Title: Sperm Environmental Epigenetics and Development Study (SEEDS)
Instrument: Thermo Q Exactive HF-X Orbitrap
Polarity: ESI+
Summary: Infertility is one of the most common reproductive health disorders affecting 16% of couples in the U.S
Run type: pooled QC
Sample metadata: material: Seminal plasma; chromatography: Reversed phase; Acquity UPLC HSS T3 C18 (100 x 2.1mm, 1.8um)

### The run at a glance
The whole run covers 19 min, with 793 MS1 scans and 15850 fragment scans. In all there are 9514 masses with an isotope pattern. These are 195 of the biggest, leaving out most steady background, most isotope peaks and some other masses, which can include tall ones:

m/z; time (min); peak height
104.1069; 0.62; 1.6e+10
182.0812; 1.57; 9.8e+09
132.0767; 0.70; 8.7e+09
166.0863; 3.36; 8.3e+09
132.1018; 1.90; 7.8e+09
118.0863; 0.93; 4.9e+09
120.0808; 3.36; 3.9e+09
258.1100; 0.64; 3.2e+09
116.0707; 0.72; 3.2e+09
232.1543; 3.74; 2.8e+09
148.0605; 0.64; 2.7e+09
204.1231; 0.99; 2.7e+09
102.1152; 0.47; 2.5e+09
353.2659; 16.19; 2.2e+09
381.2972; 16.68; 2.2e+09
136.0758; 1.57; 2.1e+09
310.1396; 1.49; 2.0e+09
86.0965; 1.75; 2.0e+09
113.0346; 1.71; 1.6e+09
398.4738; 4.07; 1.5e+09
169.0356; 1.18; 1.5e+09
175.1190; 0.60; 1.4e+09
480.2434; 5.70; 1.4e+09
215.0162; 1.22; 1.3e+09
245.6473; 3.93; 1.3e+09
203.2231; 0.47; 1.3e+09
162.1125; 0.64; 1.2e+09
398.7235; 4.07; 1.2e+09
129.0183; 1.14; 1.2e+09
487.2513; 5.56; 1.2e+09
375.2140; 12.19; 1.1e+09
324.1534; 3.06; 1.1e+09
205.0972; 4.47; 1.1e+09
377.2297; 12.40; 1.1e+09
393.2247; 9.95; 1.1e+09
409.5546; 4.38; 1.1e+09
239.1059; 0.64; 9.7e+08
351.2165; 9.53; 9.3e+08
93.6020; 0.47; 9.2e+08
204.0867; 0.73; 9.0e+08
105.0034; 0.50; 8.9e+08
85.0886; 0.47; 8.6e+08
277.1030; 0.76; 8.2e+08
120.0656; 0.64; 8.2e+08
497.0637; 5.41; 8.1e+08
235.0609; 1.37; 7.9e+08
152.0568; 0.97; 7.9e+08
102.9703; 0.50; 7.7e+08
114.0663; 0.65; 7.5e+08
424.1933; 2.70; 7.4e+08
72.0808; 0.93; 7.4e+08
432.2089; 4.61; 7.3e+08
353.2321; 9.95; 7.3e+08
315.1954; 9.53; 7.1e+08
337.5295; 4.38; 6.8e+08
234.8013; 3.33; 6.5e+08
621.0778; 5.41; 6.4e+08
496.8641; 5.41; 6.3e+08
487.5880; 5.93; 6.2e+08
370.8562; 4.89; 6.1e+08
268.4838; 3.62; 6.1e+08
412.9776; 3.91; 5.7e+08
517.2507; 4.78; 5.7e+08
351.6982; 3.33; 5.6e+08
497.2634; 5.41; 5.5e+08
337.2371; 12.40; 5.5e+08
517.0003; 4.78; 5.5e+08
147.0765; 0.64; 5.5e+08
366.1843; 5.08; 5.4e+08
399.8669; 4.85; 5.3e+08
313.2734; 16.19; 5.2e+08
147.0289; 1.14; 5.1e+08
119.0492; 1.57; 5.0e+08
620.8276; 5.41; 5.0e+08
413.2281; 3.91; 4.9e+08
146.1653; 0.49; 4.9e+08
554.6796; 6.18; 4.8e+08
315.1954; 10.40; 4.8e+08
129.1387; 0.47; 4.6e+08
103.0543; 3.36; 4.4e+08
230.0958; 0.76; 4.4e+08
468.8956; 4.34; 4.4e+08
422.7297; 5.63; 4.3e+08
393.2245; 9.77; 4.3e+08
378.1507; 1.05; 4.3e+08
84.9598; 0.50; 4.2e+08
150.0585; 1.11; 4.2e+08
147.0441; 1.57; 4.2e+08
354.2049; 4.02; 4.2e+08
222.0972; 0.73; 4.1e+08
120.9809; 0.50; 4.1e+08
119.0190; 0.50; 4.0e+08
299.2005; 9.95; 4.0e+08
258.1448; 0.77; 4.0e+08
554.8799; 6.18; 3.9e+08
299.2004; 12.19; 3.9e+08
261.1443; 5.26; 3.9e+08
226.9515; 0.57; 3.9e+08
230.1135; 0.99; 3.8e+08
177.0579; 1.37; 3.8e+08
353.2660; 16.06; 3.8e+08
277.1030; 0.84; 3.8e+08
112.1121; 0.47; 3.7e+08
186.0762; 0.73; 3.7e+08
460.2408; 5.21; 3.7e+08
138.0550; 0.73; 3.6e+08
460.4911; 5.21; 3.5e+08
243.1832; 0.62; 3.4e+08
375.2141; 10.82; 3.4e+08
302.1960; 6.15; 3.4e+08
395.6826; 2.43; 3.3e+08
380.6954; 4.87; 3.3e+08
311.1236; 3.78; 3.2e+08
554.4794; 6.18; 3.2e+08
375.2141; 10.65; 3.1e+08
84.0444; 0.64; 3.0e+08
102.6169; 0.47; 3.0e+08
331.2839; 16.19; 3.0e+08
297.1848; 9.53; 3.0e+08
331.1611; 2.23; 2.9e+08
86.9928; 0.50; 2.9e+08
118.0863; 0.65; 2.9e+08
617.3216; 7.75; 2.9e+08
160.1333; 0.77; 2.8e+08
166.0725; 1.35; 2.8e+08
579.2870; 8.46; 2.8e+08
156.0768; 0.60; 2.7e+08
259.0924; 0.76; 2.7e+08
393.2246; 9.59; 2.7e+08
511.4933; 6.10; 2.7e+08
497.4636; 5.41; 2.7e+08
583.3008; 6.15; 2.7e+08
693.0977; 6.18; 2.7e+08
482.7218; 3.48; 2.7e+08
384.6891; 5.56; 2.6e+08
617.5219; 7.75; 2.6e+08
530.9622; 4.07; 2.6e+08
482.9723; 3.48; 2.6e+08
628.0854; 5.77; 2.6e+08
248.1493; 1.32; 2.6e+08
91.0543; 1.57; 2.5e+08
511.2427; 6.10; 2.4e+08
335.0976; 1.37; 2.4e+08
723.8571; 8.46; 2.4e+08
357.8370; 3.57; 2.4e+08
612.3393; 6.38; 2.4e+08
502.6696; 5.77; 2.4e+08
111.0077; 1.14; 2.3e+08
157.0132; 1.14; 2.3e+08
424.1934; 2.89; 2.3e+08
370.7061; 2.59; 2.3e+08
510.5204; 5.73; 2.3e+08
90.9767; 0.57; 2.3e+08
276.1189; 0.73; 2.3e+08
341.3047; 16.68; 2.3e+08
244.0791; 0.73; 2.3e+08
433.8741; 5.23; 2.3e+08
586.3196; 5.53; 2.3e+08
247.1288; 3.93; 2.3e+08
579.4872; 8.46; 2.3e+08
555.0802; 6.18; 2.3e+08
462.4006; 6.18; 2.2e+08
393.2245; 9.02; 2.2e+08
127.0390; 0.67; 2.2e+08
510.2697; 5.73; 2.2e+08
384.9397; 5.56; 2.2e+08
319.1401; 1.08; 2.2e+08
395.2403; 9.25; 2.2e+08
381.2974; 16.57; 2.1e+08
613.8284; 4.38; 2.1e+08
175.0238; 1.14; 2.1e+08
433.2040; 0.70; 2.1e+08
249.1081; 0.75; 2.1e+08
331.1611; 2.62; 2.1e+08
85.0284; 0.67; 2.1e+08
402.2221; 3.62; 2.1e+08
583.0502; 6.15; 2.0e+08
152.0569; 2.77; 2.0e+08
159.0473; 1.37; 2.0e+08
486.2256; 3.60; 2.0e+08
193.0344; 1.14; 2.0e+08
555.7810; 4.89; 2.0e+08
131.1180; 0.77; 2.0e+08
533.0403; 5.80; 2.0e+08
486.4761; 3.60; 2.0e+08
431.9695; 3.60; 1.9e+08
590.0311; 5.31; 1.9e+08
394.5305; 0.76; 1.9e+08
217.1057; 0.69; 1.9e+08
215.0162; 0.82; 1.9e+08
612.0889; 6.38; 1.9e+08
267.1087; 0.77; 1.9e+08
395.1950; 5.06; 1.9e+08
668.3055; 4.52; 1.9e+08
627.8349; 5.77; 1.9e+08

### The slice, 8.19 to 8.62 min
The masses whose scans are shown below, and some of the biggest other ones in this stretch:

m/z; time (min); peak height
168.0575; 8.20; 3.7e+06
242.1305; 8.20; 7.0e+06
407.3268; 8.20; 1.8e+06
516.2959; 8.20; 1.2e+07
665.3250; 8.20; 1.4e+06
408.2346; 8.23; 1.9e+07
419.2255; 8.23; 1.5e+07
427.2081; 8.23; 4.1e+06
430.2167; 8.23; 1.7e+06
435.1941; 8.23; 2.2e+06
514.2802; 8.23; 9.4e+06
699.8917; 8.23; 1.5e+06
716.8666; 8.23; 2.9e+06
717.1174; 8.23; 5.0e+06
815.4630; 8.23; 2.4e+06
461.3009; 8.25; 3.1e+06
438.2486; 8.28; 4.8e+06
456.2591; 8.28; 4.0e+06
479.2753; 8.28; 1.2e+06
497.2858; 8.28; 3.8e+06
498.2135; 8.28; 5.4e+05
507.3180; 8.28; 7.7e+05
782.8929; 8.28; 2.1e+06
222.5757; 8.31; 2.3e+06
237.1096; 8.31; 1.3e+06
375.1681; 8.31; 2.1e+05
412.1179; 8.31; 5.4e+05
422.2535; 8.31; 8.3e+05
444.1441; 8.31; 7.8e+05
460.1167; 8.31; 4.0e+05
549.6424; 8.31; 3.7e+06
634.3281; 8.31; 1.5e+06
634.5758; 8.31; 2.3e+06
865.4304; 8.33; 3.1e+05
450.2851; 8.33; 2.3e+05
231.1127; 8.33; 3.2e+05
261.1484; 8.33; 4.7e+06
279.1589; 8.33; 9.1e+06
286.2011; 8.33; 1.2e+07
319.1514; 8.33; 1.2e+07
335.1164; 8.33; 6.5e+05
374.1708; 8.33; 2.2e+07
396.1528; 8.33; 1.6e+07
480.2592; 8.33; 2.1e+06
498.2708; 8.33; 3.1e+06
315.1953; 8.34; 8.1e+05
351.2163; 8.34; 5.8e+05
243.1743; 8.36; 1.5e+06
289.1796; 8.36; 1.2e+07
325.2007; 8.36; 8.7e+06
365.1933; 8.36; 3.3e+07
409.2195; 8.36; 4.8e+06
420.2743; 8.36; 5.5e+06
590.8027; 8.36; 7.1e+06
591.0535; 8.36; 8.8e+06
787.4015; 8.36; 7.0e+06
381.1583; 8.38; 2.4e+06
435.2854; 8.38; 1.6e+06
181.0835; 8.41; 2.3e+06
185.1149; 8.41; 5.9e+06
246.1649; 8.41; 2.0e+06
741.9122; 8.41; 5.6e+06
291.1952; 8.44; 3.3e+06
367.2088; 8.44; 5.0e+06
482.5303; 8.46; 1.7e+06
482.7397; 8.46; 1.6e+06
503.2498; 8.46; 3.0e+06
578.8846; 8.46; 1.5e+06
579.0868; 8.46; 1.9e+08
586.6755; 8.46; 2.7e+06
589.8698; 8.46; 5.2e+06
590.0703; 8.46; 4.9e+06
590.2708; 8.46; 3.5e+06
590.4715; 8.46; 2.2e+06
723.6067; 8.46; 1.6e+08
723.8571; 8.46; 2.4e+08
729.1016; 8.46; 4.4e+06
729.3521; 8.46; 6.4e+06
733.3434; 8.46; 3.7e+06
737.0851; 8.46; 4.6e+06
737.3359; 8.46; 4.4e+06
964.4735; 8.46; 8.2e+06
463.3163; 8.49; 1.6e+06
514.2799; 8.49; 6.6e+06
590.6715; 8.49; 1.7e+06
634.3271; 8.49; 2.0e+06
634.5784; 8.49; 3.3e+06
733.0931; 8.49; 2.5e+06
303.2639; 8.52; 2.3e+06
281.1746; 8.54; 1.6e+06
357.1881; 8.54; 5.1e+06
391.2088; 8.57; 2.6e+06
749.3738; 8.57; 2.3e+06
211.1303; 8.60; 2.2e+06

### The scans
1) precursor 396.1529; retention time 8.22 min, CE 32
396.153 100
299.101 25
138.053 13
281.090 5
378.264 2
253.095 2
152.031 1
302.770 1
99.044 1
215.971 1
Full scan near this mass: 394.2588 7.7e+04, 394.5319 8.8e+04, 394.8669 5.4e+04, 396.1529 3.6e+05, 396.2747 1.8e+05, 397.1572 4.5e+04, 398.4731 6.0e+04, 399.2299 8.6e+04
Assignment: C19H23N3NaO5+; most likely C19H23N3O5 as [M+Na]+. No structure assigned. (p = 0.98).
Fragment ions: 396.153 = C19H23N3NaO5+ precursor | 299.101 = C14H16N2NaO4+ loss of C5H7NO | 281.090 = C14H14N2NaO3+ | 253.095 = C13H14N2NaO2+ | 152.031 = C5H7NNaO3+ | 138.053 = C5H9NNaO2+
Structure candidates for C19H23N3O5 [M+Na]+, most likely first: O=C1CCC(C(=O)NC(Cc2ccccc2)C(=O)N2CCCC2C(=O)O)N1 0.48 | CC(C)CC(C(=O)N1CCCC1C(=O)O)n1c(O)nc2ccccc2c1=O 0.05 | something else 0.47

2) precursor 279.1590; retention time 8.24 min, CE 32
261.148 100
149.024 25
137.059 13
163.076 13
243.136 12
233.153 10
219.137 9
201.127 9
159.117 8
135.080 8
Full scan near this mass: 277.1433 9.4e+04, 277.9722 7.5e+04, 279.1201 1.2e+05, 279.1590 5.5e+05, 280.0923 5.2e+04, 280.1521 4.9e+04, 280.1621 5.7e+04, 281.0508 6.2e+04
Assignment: C16H23O4+; most likely C16H22O4 as [M+H]+. No structure assigned. (p = 0.84).
Fragment ions: 261.148 = C16H21O3+ loss of H2O | 233.153 = C15H21O2+ loss of CH2O2 | 201.127 = C14H17O+ loss of C2H6O3 | 163.076 = C10H11O2+ | 159.117 = C12H15+ | 149.024 = C8H5O3+ | 137.059 = C8H9O2+ | 135.080 = C9H11O+

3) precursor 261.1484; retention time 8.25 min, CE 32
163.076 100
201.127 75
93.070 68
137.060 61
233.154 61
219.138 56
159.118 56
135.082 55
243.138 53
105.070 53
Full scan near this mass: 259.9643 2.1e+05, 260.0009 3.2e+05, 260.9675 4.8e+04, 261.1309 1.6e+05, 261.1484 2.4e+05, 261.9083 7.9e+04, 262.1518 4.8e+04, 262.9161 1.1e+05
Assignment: Comes out with scan 2, and the two masses fit one molecule, C16H22O4, as [M+H]+ there and [M+H-H2O]+ here. That would make the ion C16H21O3+.
Fragment ions: 243.138 = C16H19O2+ loss of H2O | 233.154 = C15H21O2+ loss of CO | 219.138 = C14H19O2+ loss of C2H2O | 201.127 = C14H17O+ loss of C2H4O2 | 163.076 = C10H11O2+ loss of C6H10O | 159.118 = C12H15+ | 137.060 = C8H9O2+ | 105.070 = C8H9+ | 93.070 = C7H9+

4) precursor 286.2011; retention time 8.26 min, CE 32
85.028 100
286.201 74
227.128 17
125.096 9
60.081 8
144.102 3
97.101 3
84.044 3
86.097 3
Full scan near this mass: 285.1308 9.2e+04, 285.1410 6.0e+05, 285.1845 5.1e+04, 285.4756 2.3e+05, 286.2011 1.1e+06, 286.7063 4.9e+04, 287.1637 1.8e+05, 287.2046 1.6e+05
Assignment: Ion formula C15H28NO4+; adduct and structure open. (p = 1.00).
Fragment ions: 286.201 = C15H28NO4+ precursor | 227.128 = C12H19O4+ loss of C3H9N | 125.096 = C8H13O+ | 85.028 = C4H5O2+ | 60.081 = C3H10N+

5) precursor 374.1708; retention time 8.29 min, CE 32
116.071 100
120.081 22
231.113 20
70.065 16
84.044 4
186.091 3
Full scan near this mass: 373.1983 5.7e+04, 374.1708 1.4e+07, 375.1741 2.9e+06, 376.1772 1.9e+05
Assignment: Elutes with scan 1, and together they fit one molecule, C19H23N3O5, as [M+Na]+ there and [M+H]+ here. Tentatively O=C1CCC(C(=O)NC(Cc2ccccc2)C(=O)N2CCCC2C(=O)O)N1 or a related isomer (C19H23N3O5, [M+H]+). (p = 0.62).
Fragment ions: 231.113 = C13H15N2O2+ | 120.081 = C8H10N+ | 116.071 = C5H10NO2+ | 70.065 = C4H8N+

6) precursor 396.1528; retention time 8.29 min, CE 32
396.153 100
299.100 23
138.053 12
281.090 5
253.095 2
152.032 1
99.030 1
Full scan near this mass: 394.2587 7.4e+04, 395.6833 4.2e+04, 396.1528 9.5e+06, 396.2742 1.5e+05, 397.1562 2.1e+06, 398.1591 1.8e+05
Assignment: Elutes with scan 5, and the two masses fit one molecule, C19H23N3O5, as [M+H]+ there and [M+Na]+ here. The ion is then C19H23N3NaO5+.
Fragment ions: 396.153 = C19H23N3NaO5+ precursor | 299.100 = C14H16N2NaO4+ loss of C5H7NO | 281.090 = C14H14N2NaO3+ | 253.095 = C13H14N2NaO2+ | 138.053 = C5H9NNaO2+
Structure candidates for C19H23N3O5 [M+Na]+, most likely first: O=C1CCC(C(=O)NC(Cc2ccccc2)C(=O)N2CCCC2C(=O)O)N1 0.48 | CC(C)CC(C(=O)N1CCCC1C(=O)O)n1c(O)nc2ccccc2c1=O 0.05 | something else 0.47

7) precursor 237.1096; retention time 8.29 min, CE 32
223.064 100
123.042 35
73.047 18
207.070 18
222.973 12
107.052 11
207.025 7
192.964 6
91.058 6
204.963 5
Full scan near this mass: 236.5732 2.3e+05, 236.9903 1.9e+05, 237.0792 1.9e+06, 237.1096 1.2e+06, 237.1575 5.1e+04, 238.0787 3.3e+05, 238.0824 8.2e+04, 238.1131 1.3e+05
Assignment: Likely siloxane background ion. (p = 0.95) The spectrum may be mixed.

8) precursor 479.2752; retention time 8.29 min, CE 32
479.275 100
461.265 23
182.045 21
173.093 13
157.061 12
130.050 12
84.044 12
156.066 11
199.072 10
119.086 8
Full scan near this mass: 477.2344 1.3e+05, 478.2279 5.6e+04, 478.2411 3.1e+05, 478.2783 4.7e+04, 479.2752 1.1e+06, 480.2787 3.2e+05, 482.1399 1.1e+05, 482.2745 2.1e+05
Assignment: Ion formula probably C25H39N2O7+. (p = 0.63).
Fragment ions: 479.275 = C25H39N2O7+ precursor | 461.265 = C25H37N2O6+ loss of H2O | 199.072 = C8H11N2O4+ | 182.045 = C8H8NO4+ | 173.093 = C7H13N2O3+ | 157.061 = C6H9N2O3+ | 156.066 = C7H10NO3+ | 130.050 = C5H8NO3+ | 119.086 = C9H11+ | 84.044 = C4H6NO+

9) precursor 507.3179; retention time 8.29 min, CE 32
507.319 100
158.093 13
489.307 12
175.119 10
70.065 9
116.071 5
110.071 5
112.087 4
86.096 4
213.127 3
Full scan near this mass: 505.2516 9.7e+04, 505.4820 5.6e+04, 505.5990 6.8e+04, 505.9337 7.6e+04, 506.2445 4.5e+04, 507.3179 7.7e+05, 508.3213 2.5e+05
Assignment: C26H43N4O6+; most likely C26H42N4O6 as [M+H]+. No structure assigned. (p = 0.80).
Fragment ions: 507.319 = C26H43N4O6+ precursor | 489.307 = C26H41N4O5+ loss of H2O | 213.127 = C15H17O+ | 175.119 = C6H15N4O2+ | 158.093 = C6H12N3O2+ | 116.071 = C5H10NO2+ | 112.087 = C5H10N3+ | 110.071 = C5H8N3+ | 86.096 = C5H12N+ | 70.065 = C4H8N+

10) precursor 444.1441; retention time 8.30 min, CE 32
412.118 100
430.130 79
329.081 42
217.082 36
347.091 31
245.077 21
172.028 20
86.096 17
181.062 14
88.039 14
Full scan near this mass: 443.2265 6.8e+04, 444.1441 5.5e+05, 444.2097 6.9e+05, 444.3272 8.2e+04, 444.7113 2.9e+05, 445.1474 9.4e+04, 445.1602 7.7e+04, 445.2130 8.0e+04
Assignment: Precursor loses CH4O to 412.118. Fragments with one fitting formula: 88.039 C3H6NO2+, 86.096 C5H12N+. Often a marker: 86.096 (leucine or isoleucine immonium); isomers are possible. No formula scored well. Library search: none. The spectrum may be mixed.

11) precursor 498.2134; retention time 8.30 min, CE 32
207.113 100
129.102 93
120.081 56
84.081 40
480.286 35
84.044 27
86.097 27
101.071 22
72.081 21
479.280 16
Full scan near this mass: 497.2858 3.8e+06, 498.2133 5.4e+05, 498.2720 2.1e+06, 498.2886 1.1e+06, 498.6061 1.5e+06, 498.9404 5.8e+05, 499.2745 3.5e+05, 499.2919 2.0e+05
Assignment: Fragments with one fitting formula: 129.102 C6H13N2O+, 120.081 C8H10N+, 101.071 C4H9N2O+, 86.097 C5H12N+, 84.081 C5H10N+, 84.044 C4H6NO+, 72.081 C4H10N+. Often a marker: 120.081 (phenylalanine immonium), 86.097 (leucine or isoleucine immonium), 84.081 (lysine or pipecolate immonium); isomers are possible. No formula scored well. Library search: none. The spectrum may be mixed.

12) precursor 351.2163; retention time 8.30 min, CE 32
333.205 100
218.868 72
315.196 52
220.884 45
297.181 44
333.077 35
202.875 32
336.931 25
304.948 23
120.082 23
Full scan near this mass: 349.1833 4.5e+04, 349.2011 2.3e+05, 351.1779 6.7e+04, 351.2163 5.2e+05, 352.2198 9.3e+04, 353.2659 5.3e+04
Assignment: Precursor loses H2O to 333.205, 2 H2O to 315.196. No formula scored well. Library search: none.

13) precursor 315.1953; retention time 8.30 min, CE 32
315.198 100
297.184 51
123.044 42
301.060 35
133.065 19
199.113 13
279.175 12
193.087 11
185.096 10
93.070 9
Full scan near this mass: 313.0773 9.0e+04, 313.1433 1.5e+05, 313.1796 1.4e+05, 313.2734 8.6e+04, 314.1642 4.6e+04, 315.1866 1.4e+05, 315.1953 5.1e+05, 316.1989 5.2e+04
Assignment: Precursor loses H2O to 297.184, 2 H2O to 279.175. Fragments with one fitting formula: 123.044 C7H7O2+, 93.070 C7H9+. No formula scored well. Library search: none.

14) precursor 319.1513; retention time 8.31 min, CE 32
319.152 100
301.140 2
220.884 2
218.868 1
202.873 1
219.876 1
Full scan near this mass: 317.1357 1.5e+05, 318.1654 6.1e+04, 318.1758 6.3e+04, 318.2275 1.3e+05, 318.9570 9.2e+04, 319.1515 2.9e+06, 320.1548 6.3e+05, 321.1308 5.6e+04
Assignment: Ion formula probably C16H24NaO5+. A better scan would help confirm this.

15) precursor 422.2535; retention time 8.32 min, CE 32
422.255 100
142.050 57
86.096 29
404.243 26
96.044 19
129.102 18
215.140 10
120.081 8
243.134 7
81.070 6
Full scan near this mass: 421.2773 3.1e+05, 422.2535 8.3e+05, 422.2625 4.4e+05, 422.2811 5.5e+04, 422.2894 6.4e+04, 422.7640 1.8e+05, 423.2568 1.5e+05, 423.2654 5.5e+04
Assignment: Ion formula probably C23H36NO6+. (p = 0.63).
Fragment ions: 422.255 = C23H36NO6+ precursor | 404.243 = C23H34NO5+ loss of H2O | 142.050 = C6H8NO3+ | 120.081 = C8H10N+ | 96.044 = C5H6NO+ | 86.096 = C5H12N+ | 81.070 = C6H9+

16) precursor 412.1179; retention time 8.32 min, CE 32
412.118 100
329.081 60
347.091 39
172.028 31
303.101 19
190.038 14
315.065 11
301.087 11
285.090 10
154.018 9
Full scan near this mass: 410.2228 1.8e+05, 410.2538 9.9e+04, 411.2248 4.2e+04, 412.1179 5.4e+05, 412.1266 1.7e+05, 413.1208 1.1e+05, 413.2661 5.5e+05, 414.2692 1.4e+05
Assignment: Likely metal adduct ion. (p = 0.52)

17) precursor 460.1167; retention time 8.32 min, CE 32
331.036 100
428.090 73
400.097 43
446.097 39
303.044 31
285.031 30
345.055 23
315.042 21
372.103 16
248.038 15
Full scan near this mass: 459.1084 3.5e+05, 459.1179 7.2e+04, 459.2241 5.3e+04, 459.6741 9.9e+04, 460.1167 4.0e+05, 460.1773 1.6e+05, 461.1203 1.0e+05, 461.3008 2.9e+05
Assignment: Precursor loses C2H4O2 to 400.097. No formula scored well. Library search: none.

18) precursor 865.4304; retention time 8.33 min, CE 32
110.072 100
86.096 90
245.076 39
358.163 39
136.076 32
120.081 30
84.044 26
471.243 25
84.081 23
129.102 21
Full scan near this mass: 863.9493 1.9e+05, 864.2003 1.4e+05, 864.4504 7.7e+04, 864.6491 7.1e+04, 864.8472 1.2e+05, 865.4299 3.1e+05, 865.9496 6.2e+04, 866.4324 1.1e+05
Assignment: Fragments with one fitting formula: 136.076 C8H10NO+, 129.102 C6H13N2O+, 120.081 C8H10N+, 110.072 C5H8N3+, 86.096 C5H12N+, 84.081 C5H10N+, 84.044 C4H6NO+. Often a marker: 136.076 (tyrosine immonium), 120.081 (phenylalanine immonium), 110.072 (histidine immonium); isomers are possible. No formula scored well. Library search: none.

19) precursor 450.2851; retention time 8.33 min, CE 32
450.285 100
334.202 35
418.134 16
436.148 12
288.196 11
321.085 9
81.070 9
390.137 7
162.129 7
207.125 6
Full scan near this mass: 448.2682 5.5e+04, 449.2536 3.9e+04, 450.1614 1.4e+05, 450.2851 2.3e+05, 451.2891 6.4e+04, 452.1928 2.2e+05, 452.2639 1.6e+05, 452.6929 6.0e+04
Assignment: Fragments with one fitting formula: 81.070 C6H9+. No formula scored well. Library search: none.

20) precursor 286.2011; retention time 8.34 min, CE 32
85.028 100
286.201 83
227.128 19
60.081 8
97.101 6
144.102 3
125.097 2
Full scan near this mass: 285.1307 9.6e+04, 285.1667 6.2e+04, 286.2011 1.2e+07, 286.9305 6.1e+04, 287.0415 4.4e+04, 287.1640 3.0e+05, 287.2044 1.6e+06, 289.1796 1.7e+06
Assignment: Ion formula C15H28NO4+; adduct and structure open. (p = 1.00).
Fragment ions: 286.201 = C15H28NO4+ precursor | 227.128 = C12H19O4+ loss of C3H9N | 97.101 = C7H13+ | 85.028 = C4H5O2+ | 60.081 = C3H10N+

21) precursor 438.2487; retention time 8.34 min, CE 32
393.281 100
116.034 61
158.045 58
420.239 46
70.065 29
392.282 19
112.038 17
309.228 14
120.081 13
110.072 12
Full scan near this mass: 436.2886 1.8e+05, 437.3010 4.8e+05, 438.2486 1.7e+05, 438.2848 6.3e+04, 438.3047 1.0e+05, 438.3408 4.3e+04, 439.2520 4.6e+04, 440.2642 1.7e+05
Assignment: Ion formula probably C23H36NO7+. A better scan would help confirm this. (p = 0.73) The spectrum may be mixed.
Fragment ions: 420.239 = C23H34NO6+ loss of H2O | 158.045 = C6H8NO4+ | 120.081 = C8H10N+ | 116.034 = C4H6NO3+ | 70.065 = C4H8N+

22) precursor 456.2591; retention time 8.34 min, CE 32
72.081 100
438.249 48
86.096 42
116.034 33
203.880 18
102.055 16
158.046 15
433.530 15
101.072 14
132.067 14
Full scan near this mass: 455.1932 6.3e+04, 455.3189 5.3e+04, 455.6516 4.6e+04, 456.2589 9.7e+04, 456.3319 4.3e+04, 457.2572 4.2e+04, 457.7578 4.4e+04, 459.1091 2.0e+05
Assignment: Ion formula C23H38NO8+; adduct and structure open. A better scan would help confirm this. (p = 0.91).
Fragment ions: 438.249 = C23H36NO7+ loss of H2O | 158.046 = C6H8NO4+ | 116.034 = C4H6NO3+ | 102.055 = C4H8NO2+ | 86.096 = C5H12N+ | 72.081 = C4H10N+

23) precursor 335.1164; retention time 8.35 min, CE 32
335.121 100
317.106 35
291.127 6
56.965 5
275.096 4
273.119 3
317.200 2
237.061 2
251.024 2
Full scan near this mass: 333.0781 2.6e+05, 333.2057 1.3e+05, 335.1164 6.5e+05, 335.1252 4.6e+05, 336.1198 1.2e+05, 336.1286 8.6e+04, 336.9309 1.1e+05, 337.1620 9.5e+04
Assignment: Precursor loses H2O to 317.106, CO2 to 291.127, C2H4O2 to 275.096. No formula scored well. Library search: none.

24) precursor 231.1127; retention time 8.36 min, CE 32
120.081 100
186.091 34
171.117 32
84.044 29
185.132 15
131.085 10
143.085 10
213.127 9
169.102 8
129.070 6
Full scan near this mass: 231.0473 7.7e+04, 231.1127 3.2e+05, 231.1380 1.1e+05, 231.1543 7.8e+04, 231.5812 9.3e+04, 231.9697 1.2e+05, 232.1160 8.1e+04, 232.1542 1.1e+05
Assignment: Appears at about the same time as scan 5, whose fragments include this mass, so it may be a piece formed before the scan. Going by this scan only: Ion formula probably C13H15N2O2+. This spectrum alone may not be enough to confirm it. (p = 0.83) The spectrum may be mixed.
Fragment ions: 186.091 = C12H12NO+ loss of CH3NO | 143.085 = C11H11+ loss of C2H4N2O2 | 131.085 = C10H11+ | 129.070 = C10H9+ | 120.081 = C8H10N+ | 84.044 = C4H6NO+
Structure candidates, most likely first: 4-amino-5-(2,3-dihydroindol-1-yl)-5-oxopentanoic acid, NC(CCC(=O)O)C(=O)N1CCc2ccccc21 as [M+H-H2O]+ 0.13 | 3-(1,3-dihydroisoindol-2-yl)piperidine-2,6-dione, O=C1CCC(N2Cc3ccccc3C2)C(=O)N1 as [M+H]+ 0.06 | O=C1NC2CCC(=O)N2C1Cc1ccccc1 as [M+H]+ 0.05 | N-(2-hydroxy-2-phenylethyl)-5-oxopyrrolidine-2-carboxamide, O=C1CCC(C(=O)NCC(O)c2ccccc2)N1 as [M+H-H2O]+ 0.03 | something else 0.73

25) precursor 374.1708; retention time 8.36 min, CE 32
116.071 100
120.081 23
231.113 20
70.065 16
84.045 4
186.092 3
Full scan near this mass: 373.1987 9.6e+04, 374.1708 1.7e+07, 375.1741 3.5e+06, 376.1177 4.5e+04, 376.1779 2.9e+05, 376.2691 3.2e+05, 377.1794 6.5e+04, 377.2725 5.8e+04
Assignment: Elutes with scan 1, and the two masses fit one molecule, C19H23N3O5, as [M+Na]+ there and [M+H]+ here. Tentatively O=C1CCC(C(=O)NC(Cc2ccccc2)C(=O)N2CCCC2C(=O)O)N1 or a related isomer (C19H23N3O5, [M+H]+). (p = 0.62).
Fragment ions: 231.113 = C13H15N2O2+ | 120.081 = C8H10N+ | 116.071 = C5H10NO2+ | 70.065 = C4H8N+

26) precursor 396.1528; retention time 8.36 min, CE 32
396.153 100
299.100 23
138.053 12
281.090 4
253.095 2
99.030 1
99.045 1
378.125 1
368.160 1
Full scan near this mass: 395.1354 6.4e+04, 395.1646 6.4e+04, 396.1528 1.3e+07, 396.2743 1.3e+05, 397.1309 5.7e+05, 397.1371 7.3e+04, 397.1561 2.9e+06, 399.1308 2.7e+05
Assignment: Elutes with scan 5, and the two masses fit one molecule, C19H23N3O5, as [M+H]+ there and [M+Na]+ here. So this ion is probably C19H23N3NaO5+.
Fragment ions: 396.153 = C19H23N3NaO5+ precursor | 299.100 = C14H16N2NaO4+ loss of C5H7NO | 281.090 = C14H14N2NaO3+ | 253.095 = C13H14N2NaO2+ | 138.053 = C5H9NNaO2+
Structure candidates for C19H23N3O5 [M+Na]+, most likely first: O=C1CCC(C(=O)NC(Cc2ccccc2)C(=O)N2CCCC2C(=O)O)N1 0.48 | CC(C)CC(C(=O)N1CCCC1C(=O)O)n1c(O)nc2ccccc2c1=O 0.05 | something else 0.47

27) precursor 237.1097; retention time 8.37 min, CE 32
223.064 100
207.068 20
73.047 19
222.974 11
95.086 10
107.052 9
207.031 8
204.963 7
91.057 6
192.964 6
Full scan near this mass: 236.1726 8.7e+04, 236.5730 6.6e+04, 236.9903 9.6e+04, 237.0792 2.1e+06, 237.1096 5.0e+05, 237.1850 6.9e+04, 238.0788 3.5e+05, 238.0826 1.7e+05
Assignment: Likely siloxane background ion. (p = 0.95) The spectrum may be mixed.

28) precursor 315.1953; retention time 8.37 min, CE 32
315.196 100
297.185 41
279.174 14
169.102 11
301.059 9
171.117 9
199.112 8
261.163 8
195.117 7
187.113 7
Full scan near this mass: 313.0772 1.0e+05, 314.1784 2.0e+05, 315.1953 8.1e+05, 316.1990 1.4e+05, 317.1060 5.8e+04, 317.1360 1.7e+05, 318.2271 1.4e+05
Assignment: Ion formula C20H27O3+; adduct and structure open. (p = 1.00).
Fragment ions: 315.196 = C20H27O3+ precursor | 297.185 = C20H25O2+ loss of H2O | 199.112 = C14H15O+ | 195.117 = C15H15+ | 171.117 = C13H15+ | 169.102 = C13H13+

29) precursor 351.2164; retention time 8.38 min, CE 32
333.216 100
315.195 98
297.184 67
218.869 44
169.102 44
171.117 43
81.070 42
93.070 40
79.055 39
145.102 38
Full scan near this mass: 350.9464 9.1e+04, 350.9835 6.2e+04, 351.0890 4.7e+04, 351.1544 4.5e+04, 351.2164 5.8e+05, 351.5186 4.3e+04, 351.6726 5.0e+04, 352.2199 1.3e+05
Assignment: Precursor loses 2 H2O to 315.195, 3 H2O to 297.184. Fragments with one fitting formula: 171.117 C13H15+, 169.102 C13H13+, 145.102 C11H13+, 93.070 C7H9+, 81.070 C6H9+, 79.055 C6H7+. No formula scored well. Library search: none.

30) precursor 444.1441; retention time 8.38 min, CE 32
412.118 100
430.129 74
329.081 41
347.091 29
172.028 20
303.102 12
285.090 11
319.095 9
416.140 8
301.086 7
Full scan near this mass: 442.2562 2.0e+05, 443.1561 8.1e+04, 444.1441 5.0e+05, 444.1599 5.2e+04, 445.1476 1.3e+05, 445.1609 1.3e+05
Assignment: Precursor loses CH4O to 412.118. No formula scored well. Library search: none.

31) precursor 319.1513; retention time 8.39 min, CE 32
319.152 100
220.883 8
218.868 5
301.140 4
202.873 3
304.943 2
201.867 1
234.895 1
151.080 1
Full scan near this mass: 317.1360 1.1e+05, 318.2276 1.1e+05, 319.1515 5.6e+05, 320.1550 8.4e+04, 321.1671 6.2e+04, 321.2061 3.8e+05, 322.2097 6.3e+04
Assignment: Ion formula probably C16H24NaO5+. A better scan would help confirm this.

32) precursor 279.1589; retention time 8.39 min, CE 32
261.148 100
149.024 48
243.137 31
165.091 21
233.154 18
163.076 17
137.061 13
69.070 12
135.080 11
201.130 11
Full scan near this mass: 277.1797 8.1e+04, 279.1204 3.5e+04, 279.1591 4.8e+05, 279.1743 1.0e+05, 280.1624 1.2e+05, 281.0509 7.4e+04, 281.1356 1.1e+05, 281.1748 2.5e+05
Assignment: C16H23O4+; most likely C16H22O4 as [M+H]+. No structure assigned. (p = 0.73).
Fragment ions: 261.148 = C16H21O3+ loss of H2O | 233.154 = C15H21O2+ loss of CH2O2 | 165.091 = C10H13O2+ | 163.076 = C10H11O2+ | 149.024 = C8H5O3+ | 137.061 = C8H9O2+ | 135.080 = C9H11O+ | 69.070 = C5H9+

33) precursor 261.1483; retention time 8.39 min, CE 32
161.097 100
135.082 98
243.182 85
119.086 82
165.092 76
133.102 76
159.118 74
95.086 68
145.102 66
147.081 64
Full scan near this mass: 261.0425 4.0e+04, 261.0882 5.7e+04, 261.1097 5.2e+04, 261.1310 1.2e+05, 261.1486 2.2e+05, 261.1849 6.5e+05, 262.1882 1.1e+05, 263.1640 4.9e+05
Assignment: Elutes with scan 2, and together they fit one molecule, C16H22O4, as [M+H]+ there and [M+H-H2O]+ here. So this ion is probably C16H21O3+.
Fragment ions: 165.092 = C10H13O2+ loss of C6H8O | 161.097 = C11H13O+ | 147.081 = C10H11O+ | 145.102 = C11H13+ | 133.102 = C10H13+ | 119.086 = C9H11+ | 95.086 = C7H11+

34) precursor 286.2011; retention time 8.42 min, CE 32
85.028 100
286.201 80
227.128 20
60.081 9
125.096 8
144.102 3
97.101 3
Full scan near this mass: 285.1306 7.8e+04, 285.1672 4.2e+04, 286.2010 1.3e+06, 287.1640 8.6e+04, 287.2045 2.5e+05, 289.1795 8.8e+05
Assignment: Ion formula C15H28NO4+; adduct and structure open. (p = 1.00). Likely class: Fatty Acyls.
Fragment ions: 286.201 = C15H28NO4+ precursor | 227.128 = C12H19O4+ loss of C3H9N | 125.096 = C8H13O+ | 85.028 = C4H5O2+ | 60.081 = C3H10N+

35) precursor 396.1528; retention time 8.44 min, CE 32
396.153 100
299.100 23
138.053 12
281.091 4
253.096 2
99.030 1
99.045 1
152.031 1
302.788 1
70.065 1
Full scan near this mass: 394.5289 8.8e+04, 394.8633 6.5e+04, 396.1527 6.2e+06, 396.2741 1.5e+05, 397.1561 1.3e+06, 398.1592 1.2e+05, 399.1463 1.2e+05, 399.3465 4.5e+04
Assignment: Elutes with scan 5, and together they fit one molecule, C19H23N3O5, as [M+H]+ there and [M+Na]+ here. The ion is then C19H23N3NaO5+.
Fragment ions: 396.153 = C19H23N3NaO5+ precursor | 299.100 = C14H16N2NaO4+ loss of C5H7NO | 281.091 = C14H14N2NaO3+ | 253.096 = C13H14N2NaO2+ | 138.053 = C5H9NNaO2+
Structure candidates for C19H23N3O5 [M+Na]+, most likely first: O=C1CCC(C(=O)NC(Cc2ccccc2)C(=O)N2CCCC2C(=O)O)N1 0.48 | CC(C)CC(C(=O)N1CCCC1C(=O)O)n1c(O)nc2ccccc2c1=O 0.05 | something else 0.47

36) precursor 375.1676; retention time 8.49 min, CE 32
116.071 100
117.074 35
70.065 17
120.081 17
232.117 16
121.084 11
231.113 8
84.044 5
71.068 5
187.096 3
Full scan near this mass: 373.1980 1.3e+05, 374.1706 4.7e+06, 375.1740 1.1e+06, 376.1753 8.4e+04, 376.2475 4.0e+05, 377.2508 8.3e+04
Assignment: Fragments with one fitting formula: 120.081 C8H10N+, 116.071 C5H10NO2+, 84.044 C4H6NO+, 70.065 C4H8N+. Often a marker: 120.081 (phenylalanine immonium), 70.065 (proline immonium); isomers are possible. No formula scored well. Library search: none. The spectrum may be mixed.

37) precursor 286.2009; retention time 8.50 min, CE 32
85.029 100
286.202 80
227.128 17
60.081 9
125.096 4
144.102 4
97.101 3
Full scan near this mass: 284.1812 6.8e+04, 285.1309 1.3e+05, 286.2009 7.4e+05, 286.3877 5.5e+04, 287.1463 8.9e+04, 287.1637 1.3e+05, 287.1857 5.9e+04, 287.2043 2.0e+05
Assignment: Ion formula C15H28NO4+; adduct and structure open. (p = 1.00). Likely class: Fatty Acyls.
Fragment ions: 286.202 = C15H28NO4+ precursor | 227.128 = C12H19O4+ loss of C3H9N | 125.096 = C8H13O+ | 85.029 = C4H5O2+ | 60.081 = C3H10N+

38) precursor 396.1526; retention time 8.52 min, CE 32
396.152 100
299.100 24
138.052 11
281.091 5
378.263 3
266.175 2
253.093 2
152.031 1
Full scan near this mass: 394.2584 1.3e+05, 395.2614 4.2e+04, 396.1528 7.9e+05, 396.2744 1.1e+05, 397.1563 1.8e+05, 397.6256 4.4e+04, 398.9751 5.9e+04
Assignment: This mass peaks at the same time as that of scan 5, and together they fit one molecule, C19H23N3O5, as [M+H]+ there and [M+Na]+ here. That would make the ion C19H23N3NaO5+.
Fragment ions: 396.152 = C19H23N3NaO5+ precursor | 299.100 = C14H16N2NaO4+ loss of C5H7NO | 281.091 = C14H14N2NaO3+ | 138.052 = C5H9NNaO2+
Structure candidates for C19H23N3O5 [M+Na]+, most likely first: O=C1CCC(C(=O)NC(Cc2ccccc2)C(=O)N2CCCC2C(=O)O)N1 0.48 | CC(C)CC(C(=O)N1CCCC1C(=O)O)n1c(O)nc2ccccc2c1=O 0.05 | something else 0.47

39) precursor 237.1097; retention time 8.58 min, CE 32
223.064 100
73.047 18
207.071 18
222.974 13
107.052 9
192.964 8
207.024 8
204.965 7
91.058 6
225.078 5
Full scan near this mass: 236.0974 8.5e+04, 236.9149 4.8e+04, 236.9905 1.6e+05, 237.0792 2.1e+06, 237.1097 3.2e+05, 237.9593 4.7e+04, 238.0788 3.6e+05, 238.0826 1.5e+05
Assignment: Likely siloxane background ion. (p = 0.95) The spectrum may be mixed.

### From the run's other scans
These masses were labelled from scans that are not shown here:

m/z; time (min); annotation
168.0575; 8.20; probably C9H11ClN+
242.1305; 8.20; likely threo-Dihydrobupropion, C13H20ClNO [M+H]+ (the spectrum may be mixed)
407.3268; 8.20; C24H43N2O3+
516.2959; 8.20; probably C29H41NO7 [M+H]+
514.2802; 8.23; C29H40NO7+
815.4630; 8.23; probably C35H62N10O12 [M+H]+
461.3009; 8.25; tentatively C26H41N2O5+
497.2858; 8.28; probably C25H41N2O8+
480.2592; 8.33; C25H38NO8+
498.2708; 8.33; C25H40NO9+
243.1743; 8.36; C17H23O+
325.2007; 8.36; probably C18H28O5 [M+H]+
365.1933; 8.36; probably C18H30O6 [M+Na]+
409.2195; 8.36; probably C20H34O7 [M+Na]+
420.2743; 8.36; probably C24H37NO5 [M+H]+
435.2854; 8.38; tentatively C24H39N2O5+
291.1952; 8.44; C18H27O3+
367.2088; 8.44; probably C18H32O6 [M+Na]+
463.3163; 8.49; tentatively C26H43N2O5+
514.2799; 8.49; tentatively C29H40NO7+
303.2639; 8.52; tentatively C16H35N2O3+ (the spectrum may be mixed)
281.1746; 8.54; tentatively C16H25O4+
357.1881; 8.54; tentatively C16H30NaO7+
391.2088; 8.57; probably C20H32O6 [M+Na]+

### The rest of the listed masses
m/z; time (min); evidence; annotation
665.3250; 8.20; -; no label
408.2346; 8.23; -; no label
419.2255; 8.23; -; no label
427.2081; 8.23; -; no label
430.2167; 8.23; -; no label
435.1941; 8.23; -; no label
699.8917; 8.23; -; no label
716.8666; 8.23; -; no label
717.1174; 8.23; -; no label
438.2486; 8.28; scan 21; tentatively C23H36NO7+ (the spectrum may be mixed)
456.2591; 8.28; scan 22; probably C23H38NO8+
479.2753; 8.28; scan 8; tentatively C25H39N2O7+
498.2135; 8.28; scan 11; no label
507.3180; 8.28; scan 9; probably C26H42N4O6 [M+H]+
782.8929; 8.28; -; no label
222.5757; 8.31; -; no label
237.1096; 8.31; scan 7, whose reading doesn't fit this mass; no label
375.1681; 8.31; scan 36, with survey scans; probably an isotope peak of 374.1708
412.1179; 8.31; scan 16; probably a metal adduct ion
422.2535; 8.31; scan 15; tentatively C23H36NO6+
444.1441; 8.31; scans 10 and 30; no label
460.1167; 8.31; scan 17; no label
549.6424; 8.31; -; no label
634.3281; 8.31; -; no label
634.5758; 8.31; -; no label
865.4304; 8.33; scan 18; no label
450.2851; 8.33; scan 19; no label
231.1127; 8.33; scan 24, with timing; C13H15N2O2+, probably an in-source fragment of the molecule that gives 374.1708 (C19H23N3O5)
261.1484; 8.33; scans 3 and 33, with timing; probably [M+H-H2O]+ of the molecule that gives 279.1589 (C16H22O4)
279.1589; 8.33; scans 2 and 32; probably C16H22O4 [M+H]+
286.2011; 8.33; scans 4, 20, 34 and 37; C15H28NO4+
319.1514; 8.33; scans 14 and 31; tentatively C16H24NaO5+
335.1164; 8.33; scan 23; no label
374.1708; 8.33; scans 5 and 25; tentatively O=C1CCC(C(=O)NC(Cc2ccccc2)C(=O)N2CCCC2C(=O)O)N1 or an isomer, C19H23N3O5 [M+H]+
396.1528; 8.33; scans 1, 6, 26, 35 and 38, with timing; probably [M+Na]+ of the molecule that gives 374.1708 (C19H23N3O5)
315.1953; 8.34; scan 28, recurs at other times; C20H27O3+ (perhaps background, or a peak's tail)
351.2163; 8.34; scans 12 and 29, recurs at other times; no label (perhaps background, or a peak's tail)
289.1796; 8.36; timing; probably [M+H-2H2O]+ of the molecule that gives 325.2007 (C18H28O5)
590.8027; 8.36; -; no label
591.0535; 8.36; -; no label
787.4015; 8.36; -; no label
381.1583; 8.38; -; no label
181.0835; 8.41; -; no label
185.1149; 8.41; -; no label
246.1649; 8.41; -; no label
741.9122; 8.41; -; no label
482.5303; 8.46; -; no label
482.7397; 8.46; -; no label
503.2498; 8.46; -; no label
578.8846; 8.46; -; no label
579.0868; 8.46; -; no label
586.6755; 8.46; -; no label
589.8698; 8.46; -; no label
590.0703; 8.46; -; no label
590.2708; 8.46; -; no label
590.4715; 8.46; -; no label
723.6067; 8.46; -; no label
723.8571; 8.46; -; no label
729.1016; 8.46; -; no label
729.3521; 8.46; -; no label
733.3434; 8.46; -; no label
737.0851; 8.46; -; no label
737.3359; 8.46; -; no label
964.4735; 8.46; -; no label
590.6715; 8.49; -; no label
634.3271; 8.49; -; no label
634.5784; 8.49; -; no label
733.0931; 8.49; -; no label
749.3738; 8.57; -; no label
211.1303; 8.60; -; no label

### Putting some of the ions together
- At 8.33 min, 3 masses probably come from one molecule, tentatively O=C1CCC(C(=O)NC(Cc2ccccc2)C(=O)N2CCCC2C(=O)O)N1 or an isomer (C19H23N3O5): 374.1708 [M+H]+, 396.1528 [M+Na]+ and 231.1127 fragment.
- At 8.33 min, 2 masses probably come from one molecule, C16H22O4: 279.1589 [M+H]+ and 261.1484 [M+H-H2O]+.
- At 8.36 min, 2 masses probably come from one molecule, C18H28O5: 325.2007 [M+H]+ and 289.1796 [M+H-2H2O]+.